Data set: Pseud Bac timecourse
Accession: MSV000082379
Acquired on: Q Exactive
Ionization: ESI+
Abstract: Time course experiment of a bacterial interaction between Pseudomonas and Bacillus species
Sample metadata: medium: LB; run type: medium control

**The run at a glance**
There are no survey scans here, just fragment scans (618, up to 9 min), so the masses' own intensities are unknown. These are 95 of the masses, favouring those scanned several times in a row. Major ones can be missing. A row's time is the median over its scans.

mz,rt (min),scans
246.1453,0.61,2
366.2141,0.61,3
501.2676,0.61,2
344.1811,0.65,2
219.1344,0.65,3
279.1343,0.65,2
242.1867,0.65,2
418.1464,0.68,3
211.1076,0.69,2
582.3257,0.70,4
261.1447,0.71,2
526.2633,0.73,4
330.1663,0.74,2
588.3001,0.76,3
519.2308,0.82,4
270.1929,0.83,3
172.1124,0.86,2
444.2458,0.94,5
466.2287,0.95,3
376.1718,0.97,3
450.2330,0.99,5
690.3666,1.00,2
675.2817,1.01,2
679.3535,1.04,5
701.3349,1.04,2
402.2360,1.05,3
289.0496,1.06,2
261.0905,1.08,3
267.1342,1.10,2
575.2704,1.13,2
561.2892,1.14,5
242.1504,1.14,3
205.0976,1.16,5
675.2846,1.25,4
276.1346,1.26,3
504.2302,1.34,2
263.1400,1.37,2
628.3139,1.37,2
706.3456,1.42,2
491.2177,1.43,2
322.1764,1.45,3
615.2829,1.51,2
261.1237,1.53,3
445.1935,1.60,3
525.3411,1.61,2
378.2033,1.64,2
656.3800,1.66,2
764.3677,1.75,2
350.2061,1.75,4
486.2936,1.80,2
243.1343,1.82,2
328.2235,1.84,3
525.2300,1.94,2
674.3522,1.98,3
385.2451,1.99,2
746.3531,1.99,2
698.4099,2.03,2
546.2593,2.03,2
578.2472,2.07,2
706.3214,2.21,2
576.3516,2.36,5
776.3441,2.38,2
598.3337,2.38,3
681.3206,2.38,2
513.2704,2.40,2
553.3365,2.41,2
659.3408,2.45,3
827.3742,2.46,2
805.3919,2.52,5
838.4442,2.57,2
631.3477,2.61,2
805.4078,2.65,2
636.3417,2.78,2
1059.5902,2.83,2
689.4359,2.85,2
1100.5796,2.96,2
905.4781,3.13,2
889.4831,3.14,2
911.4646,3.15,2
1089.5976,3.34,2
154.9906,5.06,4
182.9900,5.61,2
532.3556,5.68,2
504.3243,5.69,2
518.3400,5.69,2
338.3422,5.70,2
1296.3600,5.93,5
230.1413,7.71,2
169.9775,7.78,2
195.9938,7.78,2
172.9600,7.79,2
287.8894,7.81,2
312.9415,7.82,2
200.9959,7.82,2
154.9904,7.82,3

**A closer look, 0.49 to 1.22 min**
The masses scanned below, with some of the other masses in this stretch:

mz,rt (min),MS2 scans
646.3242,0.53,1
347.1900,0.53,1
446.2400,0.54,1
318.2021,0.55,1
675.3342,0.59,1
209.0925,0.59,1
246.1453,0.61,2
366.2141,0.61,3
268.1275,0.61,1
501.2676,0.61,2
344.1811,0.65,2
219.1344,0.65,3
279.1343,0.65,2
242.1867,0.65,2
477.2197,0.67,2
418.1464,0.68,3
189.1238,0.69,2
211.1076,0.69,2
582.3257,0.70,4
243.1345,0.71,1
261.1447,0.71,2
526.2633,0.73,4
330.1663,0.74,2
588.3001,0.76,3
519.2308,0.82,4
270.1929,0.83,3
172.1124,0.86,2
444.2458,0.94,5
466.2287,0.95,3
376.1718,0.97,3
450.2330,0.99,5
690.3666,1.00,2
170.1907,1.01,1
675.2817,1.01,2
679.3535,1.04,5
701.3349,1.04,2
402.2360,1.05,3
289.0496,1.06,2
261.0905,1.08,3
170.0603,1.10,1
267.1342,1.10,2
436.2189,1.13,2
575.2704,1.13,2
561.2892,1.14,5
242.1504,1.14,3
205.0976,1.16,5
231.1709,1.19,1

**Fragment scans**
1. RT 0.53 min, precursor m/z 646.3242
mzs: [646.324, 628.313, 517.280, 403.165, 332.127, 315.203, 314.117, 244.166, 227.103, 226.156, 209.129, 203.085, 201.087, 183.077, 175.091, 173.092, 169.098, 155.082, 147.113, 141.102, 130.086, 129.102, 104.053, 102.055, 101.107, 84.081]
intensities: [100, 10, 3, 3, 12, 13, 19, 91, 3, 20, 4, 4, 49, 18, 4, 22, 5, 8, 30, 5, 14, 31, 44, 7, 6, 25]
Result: [M+H]+ of C27H47N7O9S; probably CSCCC(NC(=O)C(C)NC(=O)C(N)CCC(=O)O)C(=O)NC(C)C(=O)N1CCCC1C(=O)NC(CCCCN)C(=O)O or a near isomer. Estimated probability 0.74. Likely class: Polypeptides.
Annotated peaks: 84.081 = C5H10N+ | 101.107 = C5H13N2+ | 102.055 = C4H8NO2+ | 104.053 = C4H10NS+ | 129.102 = C6H13N2O+ | 130.086 = C6H12NO2+ | 141.102 = C7H13N2O+ | 147.113 = C6H15N2O2+ | 155.082 = C7H11N2O2+ | 169.098 = C8H13N2O2+ | 173.092 = C7H13N2O3+ | 175.091 = C7H15N2OS+ | 183.077 = C8H11N2O3+ | 201.087 = C8H13N2O4+ | 226.156 = C11H20N3O2+ | 244.166 = C11H22N3O3+ | 315.203 = C14H27N4O4+ | 628.313 = C27H46N7O8S+ (loss of H2O) | 646.324 = C27H48N7O9S+ precursor

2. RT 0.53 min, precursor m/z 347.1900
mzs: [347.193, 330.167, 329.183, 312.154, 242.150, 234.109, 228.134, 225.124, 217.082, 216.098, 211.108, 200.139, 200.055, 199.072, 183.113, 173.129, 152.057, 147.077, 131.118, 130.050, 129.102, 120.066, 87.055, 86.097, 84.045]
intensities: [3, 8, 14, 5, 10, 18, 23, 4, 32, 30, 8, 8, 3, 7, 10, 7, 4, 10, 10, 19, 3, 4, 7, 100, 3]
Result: Low-mass fragments fit 147.077 C5H11N2O3+, 131.118 C6H15N2O+, 130.050 C5H8NO3+, 87.055 C3H7N2O+, 86.097 C5H12N+.

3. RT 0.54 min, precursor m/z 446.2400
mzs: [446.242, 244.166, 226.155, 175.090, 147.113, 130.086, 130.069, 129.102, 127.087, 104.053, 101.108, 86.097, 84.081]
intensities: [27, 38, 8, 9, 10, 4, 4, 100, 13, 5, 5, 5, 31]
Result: Low-mass fragments fit 147.113 C6H15N2O2+, 86.097 C5H12N+, 84.081 C5H10N+.

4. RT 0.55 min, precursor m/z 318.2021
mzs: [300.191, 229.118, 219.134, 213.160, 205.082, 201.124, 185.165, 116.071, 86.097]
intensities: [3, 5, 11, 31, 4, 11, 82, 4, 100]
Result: Tentatively Ile-Ser-Val, CCC(C)C(N)C(=O)NC(CO)C(=O)NC(C(=O)O)C(C)C or a related isomer (C14H27N3O5, [M+H]+). Estimated probability 0.51. Likely class: Polypeptides.
Annotated peaks: 86.097 = C5H12N+ | 116.071 = C5H10NO2+ | 185.165 = C10H21N2O+ | 201.124 = C9H17N2O3+ | 213.160 = C11H21N2O2+ | 219.134 = C9H19N2O4+ (loss of C5H9NO) | 229.118 = C10H17N2O4+ (loss of C4H11NO)

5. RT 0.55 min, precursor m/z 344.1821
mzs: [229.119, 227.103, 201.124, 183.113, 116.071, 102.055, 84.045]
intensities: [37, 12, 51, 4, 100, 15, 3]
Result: Tentatively Val-Glu-Pro, CC(C)C(N)C(=O)NC(CCC(=O)O)C(=O)N1CCCC1C(=O)O or a related isomer (C15H25N3O6, [M+H]+). Estimated probability 0.65. Likely class: Carboxylic acids and derivatives.
Annotated peaks: 102.055 = C4H8NO2+ | 116.071 = C5H10NO2+ | 183.113 = C9H15N2O2+ | 201.124 = C9H17N2O3+ | 227.103 = C10H15N2O4+ | 229.119 = C10H17N2O4+

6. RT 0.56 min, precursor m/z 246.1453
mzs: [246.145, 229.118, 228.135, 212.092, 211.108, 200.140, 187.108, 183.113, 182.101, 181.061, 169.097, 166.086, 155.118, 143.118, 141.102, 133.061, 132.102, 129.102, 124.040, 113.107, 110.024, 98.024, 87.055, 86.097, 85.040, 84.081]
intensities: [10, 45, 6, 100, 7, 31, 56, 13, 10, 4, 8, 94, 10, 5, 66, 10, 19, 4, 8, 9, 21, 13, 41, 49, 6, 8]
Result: C10H20N3O4+; most likely C10H19N3O4 as [M+H]+. No structure assigned. Estimated probability 0.98. Likely class: Carboxylic acids and derivatives.
Annotated peaks: 84.081 = C5H10N+ | 85.040 = C3H5N2O+ | 86.097 = C5H12N+ | 87.055 = C3H7N2O+ | 98.024 = C4H4NO2+ | 110.024 = C5H4NO2+ | 113.107 = C6H13N2+ | 124.040 = C6H6NO2+ | 129.102 = C6H13N2O+ | 132.102 = C6H14NO2+ | 133.061 = C4H9N2O3+ | 141.102 = C7H13N2O+ | 143.118 = C7H15N2O+ | 155.118 = C8H15N2O+ (loss of C2H5NO3) | 166.086 = C9H12NO2+ | 169.097 = C8H13N2O2+ (loss of C2H7NO2) | 183.113 = C9H15N2O2+ (loss of CH5NO2) | 187.108 = C8H15N2O3+ (loss of C2H5NO) | 200.140 = C9H18N3O2+ (loss of CH2O2) | 211.108 = C10H15N2O3+ (loss of H2O + NH3) | 228.135 = C10H18N3O3+ (loss of H2O) | 229.118 = C10H17N2O4+ (loss of NH3) | 246.145 = C10H20N3O4+ precursor
Candidates for C10H19N3O4 [M+H]+, with the chance of each: 0.18 Asparaginyl-Isoleucine, CCC(C)C(NC(=O)C(N)CC(N)=O)C(=O)O | 0.04 Asn-Leu, CC(C)CC(NC(=O)C(N)CC(N)=O)C(=O)O | 0.78 none of these

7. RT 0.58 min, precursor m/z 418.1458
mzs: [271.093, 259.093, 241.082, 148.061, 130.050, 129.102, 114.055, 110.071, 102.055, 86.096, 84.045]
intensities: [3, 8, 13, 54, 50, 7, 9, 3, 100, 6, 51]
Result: C16H24N3O10+; most likely C16H23N3O10 as [M+H]+. No structure assigned. Estimated probability 0.80.
Annotated peaks: 84.045 = C4H6NO+ | 86.096 = C5H12N+ | 102.055 = C4H8NO2+ | 114.055 = C5H8NO2+ | 129.102 = C6H13N2O+ | 130.050 = C5H8NO3+ | 148.061 = C5H10NO4+ | 241.082 = C10H13N2O5+ | 259.093 = C10H15N2O6+

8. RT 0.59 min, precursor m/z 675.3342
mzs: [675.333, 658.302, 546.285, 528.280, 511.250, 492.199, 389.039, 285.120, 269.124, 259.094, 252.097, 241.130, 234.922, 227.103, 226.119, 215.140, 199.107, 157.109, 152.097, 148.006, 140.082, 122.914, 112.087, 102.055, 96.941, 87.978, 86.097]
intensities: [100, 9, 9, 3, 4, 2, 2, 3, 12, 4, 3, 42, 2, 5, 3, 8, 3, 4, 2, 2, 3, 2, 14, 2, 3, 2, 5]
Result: C27H47N8O12+; most likely C27H46N8O12 as [M+H]+. No structure assigned. Estimated probability 0.83. Likely class: Polypeptides.
Annotated peaks: 86.097 = C5H12N+ | 102.055 = C4H8NO2+ | 112.087 = C5H10N3+ | 140.082 = C6H10N3O+ | 157.109 = C6H13N4O+ | 215.140 = C10H19N2O3+ | 226.119 = C10H16N3O3+ | 241.130 = C10H17N4O3+ | 658.302 = C27H44N7O12+ (loss of NH3) | 675.333 = C27H47N8O12+ precursor
Candidates for C27H46N8O12 [M+H]+, with the chance of each: 0.09 CCC(C)C(NC(=O)C(CCC(=O)O)NC(=O)C(N)CCCNC(=N)N)C(=O)NC(CCC(=O)O)C(=O)NC(CCC(=O)O)C(=O)O (in silico) | 0.08 CC(C)CC(NC(=O)C(CCC(=O)O)NC(=O)C(N)CCCN=C(N)N)C(=O)NC(CCC(=O)O)C(=O)NC(CCC(=O)O)C(=O)O | 0.83 none of these

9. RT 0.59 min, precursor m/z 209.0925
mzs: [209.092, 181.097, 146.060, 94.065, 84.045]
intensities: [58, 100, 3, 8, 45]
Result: [M+H]+ of C10H12N2O3, probably Kynurenine, Nc1ccccc1C(=O)CC(N)C(=O)O. Estimated probability 0.83.
Annotated peaks: 84.045 = C4H6NO+ | 94.065 = C6H8N+ (piece *c1ccccc1N) | 181.097 = C9H13N2O2+ (loss of CO) | 209.092 = C10H13N2O3+ precursor
Candidates for C10H12N2O3 [M+H]+, with the chance of each: 0.83 Kynurenine, Nc1ccccc1C(=O)CC(N)C(=O)O | 0.17 none of these

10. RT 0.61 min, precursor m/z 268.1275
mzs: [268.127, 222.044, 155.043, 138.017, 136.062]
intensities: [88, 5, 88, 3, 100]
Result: Elutes with scan 6, and together they fit one molecule, C10H19N3O4, as [M+H]+ there and [M+Na]+ here. That would make the ion C10H19N3NaO4+.

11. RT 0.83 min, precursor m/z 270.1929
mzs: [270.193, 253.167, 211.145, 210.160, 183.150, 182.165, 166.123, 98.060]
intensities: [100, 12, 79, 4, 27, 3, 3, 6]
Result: Tentatively cyclo(L-Leu-Arg), CC(C)CC1NC(=O)C(CCCNC(=N)N)NC1=O or a related isomer (C12H23N5O2, [M+H]+). Estimated probability 0.51. Likely class: Carboxylic acids and derivatives.
Annotated peaks: 98.060 = C5H8NO+ | 166.123 = C10H16NO+ | 183.150 = C10H19N2O+ (loss of C2H5N3O) | 210.160 = C11H20N3O+ (loss of CH4N2O) | 211.145 = C11H19N2O2+ (loss of CH5N3) | 253.167 = C12H21N4O2+ (loss of NH3) | 270.193 = C12H24N5O2+ precursor
Candidates for C12H23N5O2 [M+H]+, with the chance of each: 0.36 cyclo(L-Leu-Arg), CC(C)CC1NC(=O)C(CCCNC(=N)N)NC1=O | 0.08 CCC(C)C1NC(=O)C(CCCNC(=N)N)NC1=O (in silico) | 0.56 none of these

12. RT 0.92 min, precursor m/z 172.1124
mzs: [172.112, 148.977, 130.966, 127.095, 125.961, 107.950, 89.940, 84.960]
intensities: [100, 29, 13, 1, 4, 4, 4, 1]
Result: Reads as inorganic or metal-containing ion. Estimated probability 0.80.

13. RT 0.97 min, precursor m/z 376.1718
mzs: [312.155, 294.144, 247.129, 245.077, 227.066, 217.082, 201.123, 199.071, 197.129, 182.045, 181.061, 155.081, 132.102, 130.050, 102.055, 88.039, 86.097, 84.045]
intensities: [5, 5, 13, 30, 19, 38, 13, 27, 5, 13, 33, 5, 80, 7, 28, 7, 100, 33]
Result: Tentatively Glu-Asp-Ile, CCC(C)C(NC(=O)C(CC(=O)O)NC(=O)C(N)CCC(=O)O)C(=O)O or a related isomer (C15H25N3O8, [M+H]+). Estimated probability 0.52. Likely class: Polypeptides.
Annotated peaks: 84.045 = C4H6NO+ | 86.097 = C5H12N+ | 88.039 = C3H6NO2+ | 102.055 = C4H8NO2+ | 130.050 = C5H8NO3+ | 132.102 = C6H14NO2+ | 155.081 = C7H11N2O2+ | 181.061 = C8H9N2O3+ | 182.045 = C8H8NO4+ | 197.129 = C10H17N2O2+ | 199.071 = C8H11N2O4+ | 201.123 = C9H17N2O3+ | 217.082 = C8H13N2O5+ | 227.066 = C9H11N2O5+ | 245.077 = C9H13N2O6+ | 247.129 = C10H19N2O5+ | 294.144 = C14H20N3O4+ | 312.155 = C14H22N3O5+ (loss of CH2O2 + H2O)
Candidates for C15H25N3O8 [M+H]+, with the chance of each: 0.28 Glu-Asp-Ile, CCC(C)C(NC(=O)C(CC(=O)O)NC(=O)C(N)CCC(=O)O)C(=O)O | 0.05 Glu-Asp-Leu, CC(C)CC(NC(=O)C(CC(=O)O)NC(=O)C(N)CCC(=O)O)C(=O)O | 0.67 none of these

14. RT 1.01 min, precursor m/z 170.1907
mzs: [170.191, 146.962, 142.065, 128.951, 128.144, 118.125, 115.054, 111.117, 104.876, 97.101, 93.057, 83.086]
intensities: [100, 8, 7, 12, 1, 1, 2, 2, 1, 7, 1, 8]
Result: C11H24N+; most likely C11H23N as [M+H]+. No structure assigned.

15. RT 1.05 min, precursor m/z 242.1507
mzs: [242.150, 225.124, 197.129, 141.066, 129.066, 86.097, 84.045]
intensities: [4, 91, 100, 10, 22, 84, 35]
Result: Tentatively CC(C)CC1NC(=O)C(CCC(N)=O)NC1=O or a related isomer (C11H19N3O3, [M+H]+). Estimated probability 0.64. Likely class: Carboxylic acids and derivatives.
Annotated peaks: 84.045 = C4H6NO+ | 86.097 = C5H12N+ | 129.066 = C5H9N2O2+ | 141.066 = C6H9N2O2+ | 197.129 = C10H17N2O2+ (loss of CH3NO) | 225.124 = C11H17N2O3+ (loss of NH3) | 242.150 = C11H20N3O3+ precursor

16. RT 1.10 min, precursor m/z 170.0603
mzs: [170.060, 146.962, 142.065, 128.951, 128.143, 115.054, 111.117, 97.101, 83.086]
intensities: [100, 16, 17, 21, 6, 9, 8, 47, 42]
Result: Ion formula probably C11H8NO+.

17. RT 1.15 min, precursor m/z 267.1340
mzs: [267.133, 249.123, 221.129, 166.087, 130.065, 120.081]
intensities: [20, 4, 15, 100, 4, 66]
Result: [M+H]+ of C13H18N2O4; probably H-Thr-Phe-OH, CC(O)C(N)C(=O)NC(Cc1ccccc1)C(=O)O or a near isomer. Estimated probability 0.85. Likely class: Carboxylic acids and derivatives.
Annotated peaks: 120.081 = C8H10N+ | 166.087 = C9H12NO2+ | 221.129 = C12H17N2O2+ (loss of CH2O2) | 267.133 = C13H19N2O4+ precursor

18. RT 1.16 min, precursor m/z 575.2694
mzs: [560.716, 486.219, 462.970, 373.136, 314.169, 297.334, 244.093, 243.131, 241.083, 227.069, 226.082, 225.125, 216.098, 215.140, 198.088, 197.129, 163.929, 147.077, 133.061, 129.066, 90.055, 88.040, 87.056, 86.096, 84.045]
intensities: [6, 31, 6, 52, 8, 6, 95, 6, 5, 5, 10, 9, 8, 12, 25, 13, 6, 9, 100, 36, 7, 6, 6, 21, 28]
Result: C23H39N6O11+; most likely C23H38N6O11 as [M+H]+. No structure assigned. This scan alone may not settle the call. Estimated probability 0.90.
Annotated peaks: 84.045 = C4H6NO+ | 86.096 = C5H12N+ | 87.056 = C3H7N2O+ | 88.040 = C3H6NO2+ | 90.055 = C3H8NO2+ | 129.066 = C5H9N2O2+ | 133.061 = C4H9N2O3+ | 147.077 = C5H11N2O3+ | 197.129 = C10H17N2O2+ | 198.088 = C8H12N3O3+ | 215.140 = C10H19N2O3+ | 216.098 = C8H14N3O4+ | 226.082 = C9H12N3O4+ | 227.069 = C10H7N6O+ | 243.131 = C6H19N4O6+ | 244.093 = C9H14N3O5+ | 373.136 = C14H21N4O8+ | 486.219 = C20H32N5O9+ (loss of C3H7NO2)

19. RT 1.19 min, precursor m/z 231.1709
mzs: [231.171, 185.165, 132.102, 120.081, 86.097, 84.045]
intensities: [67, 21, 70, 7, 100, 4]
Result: C11H23N2O3+; most likely C11H22N2O3 as [M+H]+. No structure assigned. Estimated probability 0.99.
Annotated peaks: 86.097 = C5H12N+ | 120.081 = C8H10N+ | 132.102 = C6H14NO2+ (loss of C5H9NO) | 185.165 = C10H21N2O+ (loss of CH2O2) | 231.171 = C11H23N2O3+ precursor
Candidates for C11H22N2O3 [M+H]+, with the chance of each: 0.25 Valylleucine, CC(C)CC(NC(=O)C(N)C(C)C)C(=O)O | 0.11 ValylIsoleucine, CCC(C)C(NC(=O)C(N)C(C)C)C(=O)O | 0.04 Leucylvaline, CC(C)CC(N)C(=O)NC(C(=O)O)C(C)C | 0.60 none of these

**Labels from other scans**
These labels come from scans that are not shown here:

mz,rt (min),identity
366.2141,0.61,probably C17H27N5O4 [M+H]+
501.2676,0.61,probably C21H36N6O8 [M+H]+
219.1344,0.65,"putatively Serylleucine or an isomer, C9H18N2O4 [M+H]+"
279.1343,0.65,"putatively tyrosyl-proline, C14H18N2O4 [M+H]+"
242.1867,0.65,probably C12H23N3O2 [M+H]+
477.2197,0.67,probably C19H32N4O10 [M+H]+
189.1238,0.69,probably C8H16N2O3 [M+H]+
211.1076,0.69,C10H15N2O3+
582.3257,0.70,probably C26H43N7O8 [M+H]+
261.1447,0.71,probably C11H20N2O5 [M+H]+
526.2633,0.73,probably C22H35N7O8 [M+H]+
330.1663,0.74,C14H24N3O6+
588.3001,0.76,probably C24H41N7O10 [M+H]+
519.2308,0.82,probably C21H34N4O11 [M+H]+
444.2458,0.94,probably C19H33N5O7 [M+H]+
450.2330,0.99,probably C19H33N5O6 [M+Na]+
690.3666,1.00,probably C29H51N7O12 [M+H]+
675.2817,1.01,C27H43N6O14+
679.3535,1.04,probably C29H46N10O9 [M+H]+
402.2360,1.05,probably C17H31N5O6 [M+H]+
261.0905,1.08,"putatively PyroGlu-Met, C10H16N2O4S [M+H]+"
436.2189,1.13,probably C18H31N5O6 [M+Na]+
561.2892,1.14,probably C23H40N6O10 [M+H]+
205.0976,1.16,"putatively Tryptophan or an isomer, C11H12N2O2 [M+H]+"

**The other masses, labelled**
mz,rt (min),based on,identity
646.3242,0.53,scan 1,"likely CSCCC(NC(=O)C(C)NC(=O)C(N)CCC(=O)O)C(=O)NC(C)C(=O)N1CCCC1C(=O)NC(CCCCN)C(=O)O or an isomer, C27H47N7O9S [M+H]+"
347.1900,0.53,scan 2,unlabelled
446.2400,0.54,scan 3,unlabelled
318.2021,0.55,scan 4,"tentatively Ile-Ser-Val or an isomer, C14H27N3O5 [M+H]+"
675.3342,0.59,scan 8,probably C27H46N8O12 [M+H]+
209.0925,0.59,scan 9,"likely Kynurenine, C10H12N2O3 [M+H]+"
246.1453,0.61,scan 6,probably C10H19N3O4 [M+H]+
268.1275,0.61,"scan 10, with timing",probably [M+Na]+ of the molecule that gives 246.1453 (C10H19N3O4)
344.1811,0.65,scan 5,"tentatively Val-Glu-Pro or an isomer, C15H25N3O6 [M+H]+"
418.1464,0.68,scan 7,probably C16H23N3O10 [M+H]+
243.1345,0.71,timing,probably [M+H-H2O]+ of the molecule that gives 261.1447 (C11H20N2O5)
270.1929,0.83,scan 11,"tentatively cyclo(L-Leu-Arg) or an isomer, C12H23N5O2 [M+H]+"
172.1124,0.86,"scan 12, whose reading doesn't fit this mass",unlabelled
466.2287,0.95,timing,probably [M+Na]+ of the molecule that gives 444.2458 (C19H33N5O7)
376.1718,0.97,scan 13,"tentatively Glu-Asp-Ile or an isomer, C15H25N3O8 [M+H]+"
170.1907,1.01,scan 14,probably C11H23N [M+H]+
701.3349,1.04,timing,probably [M+Na]+ of the molecule that gives 679.3535 (C29H46N10O9)
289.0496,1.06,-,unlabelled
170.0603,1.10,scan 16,tentatively C11H8NO+
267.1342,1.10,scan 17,"likely H-Thr-Phe-OH or an isomer, C13H18N2O4 [M+H]+"
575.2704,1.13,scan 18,probably C23H38N6O11 [M+H]+
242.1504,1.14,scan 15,"tentatively CC(C)CC1NC(=O)C(CCC(N)=O)NC1=O or an isomer, C11H19N3O3 [M+H]+"
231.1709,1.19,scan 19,probably C11H22N2O3 [M+H]+

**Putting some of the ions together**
- At 0.61 min, 2 masses probably come from one molecule, C10H19N3O4: 246.1453 [M+H]+ and 268.1275 [M+Na]+.
- At 0.71 min, 2 masses probably come from one molecule, C11H20N2O5: 261.1447 [M+H]+ and 243.1345 [M+H-H2O]+.
- At 0.94 min, 2 masses probably come from one molecule, C19H33N5O7: 444.2458 [M+H]+ and 466.2287 [M+Na]+.
- At 1.04 min, 2 masses probably come from one molecule, C29H46N10O9: 679.3535 [M+H]+ and 701.3349 [M+Na]+.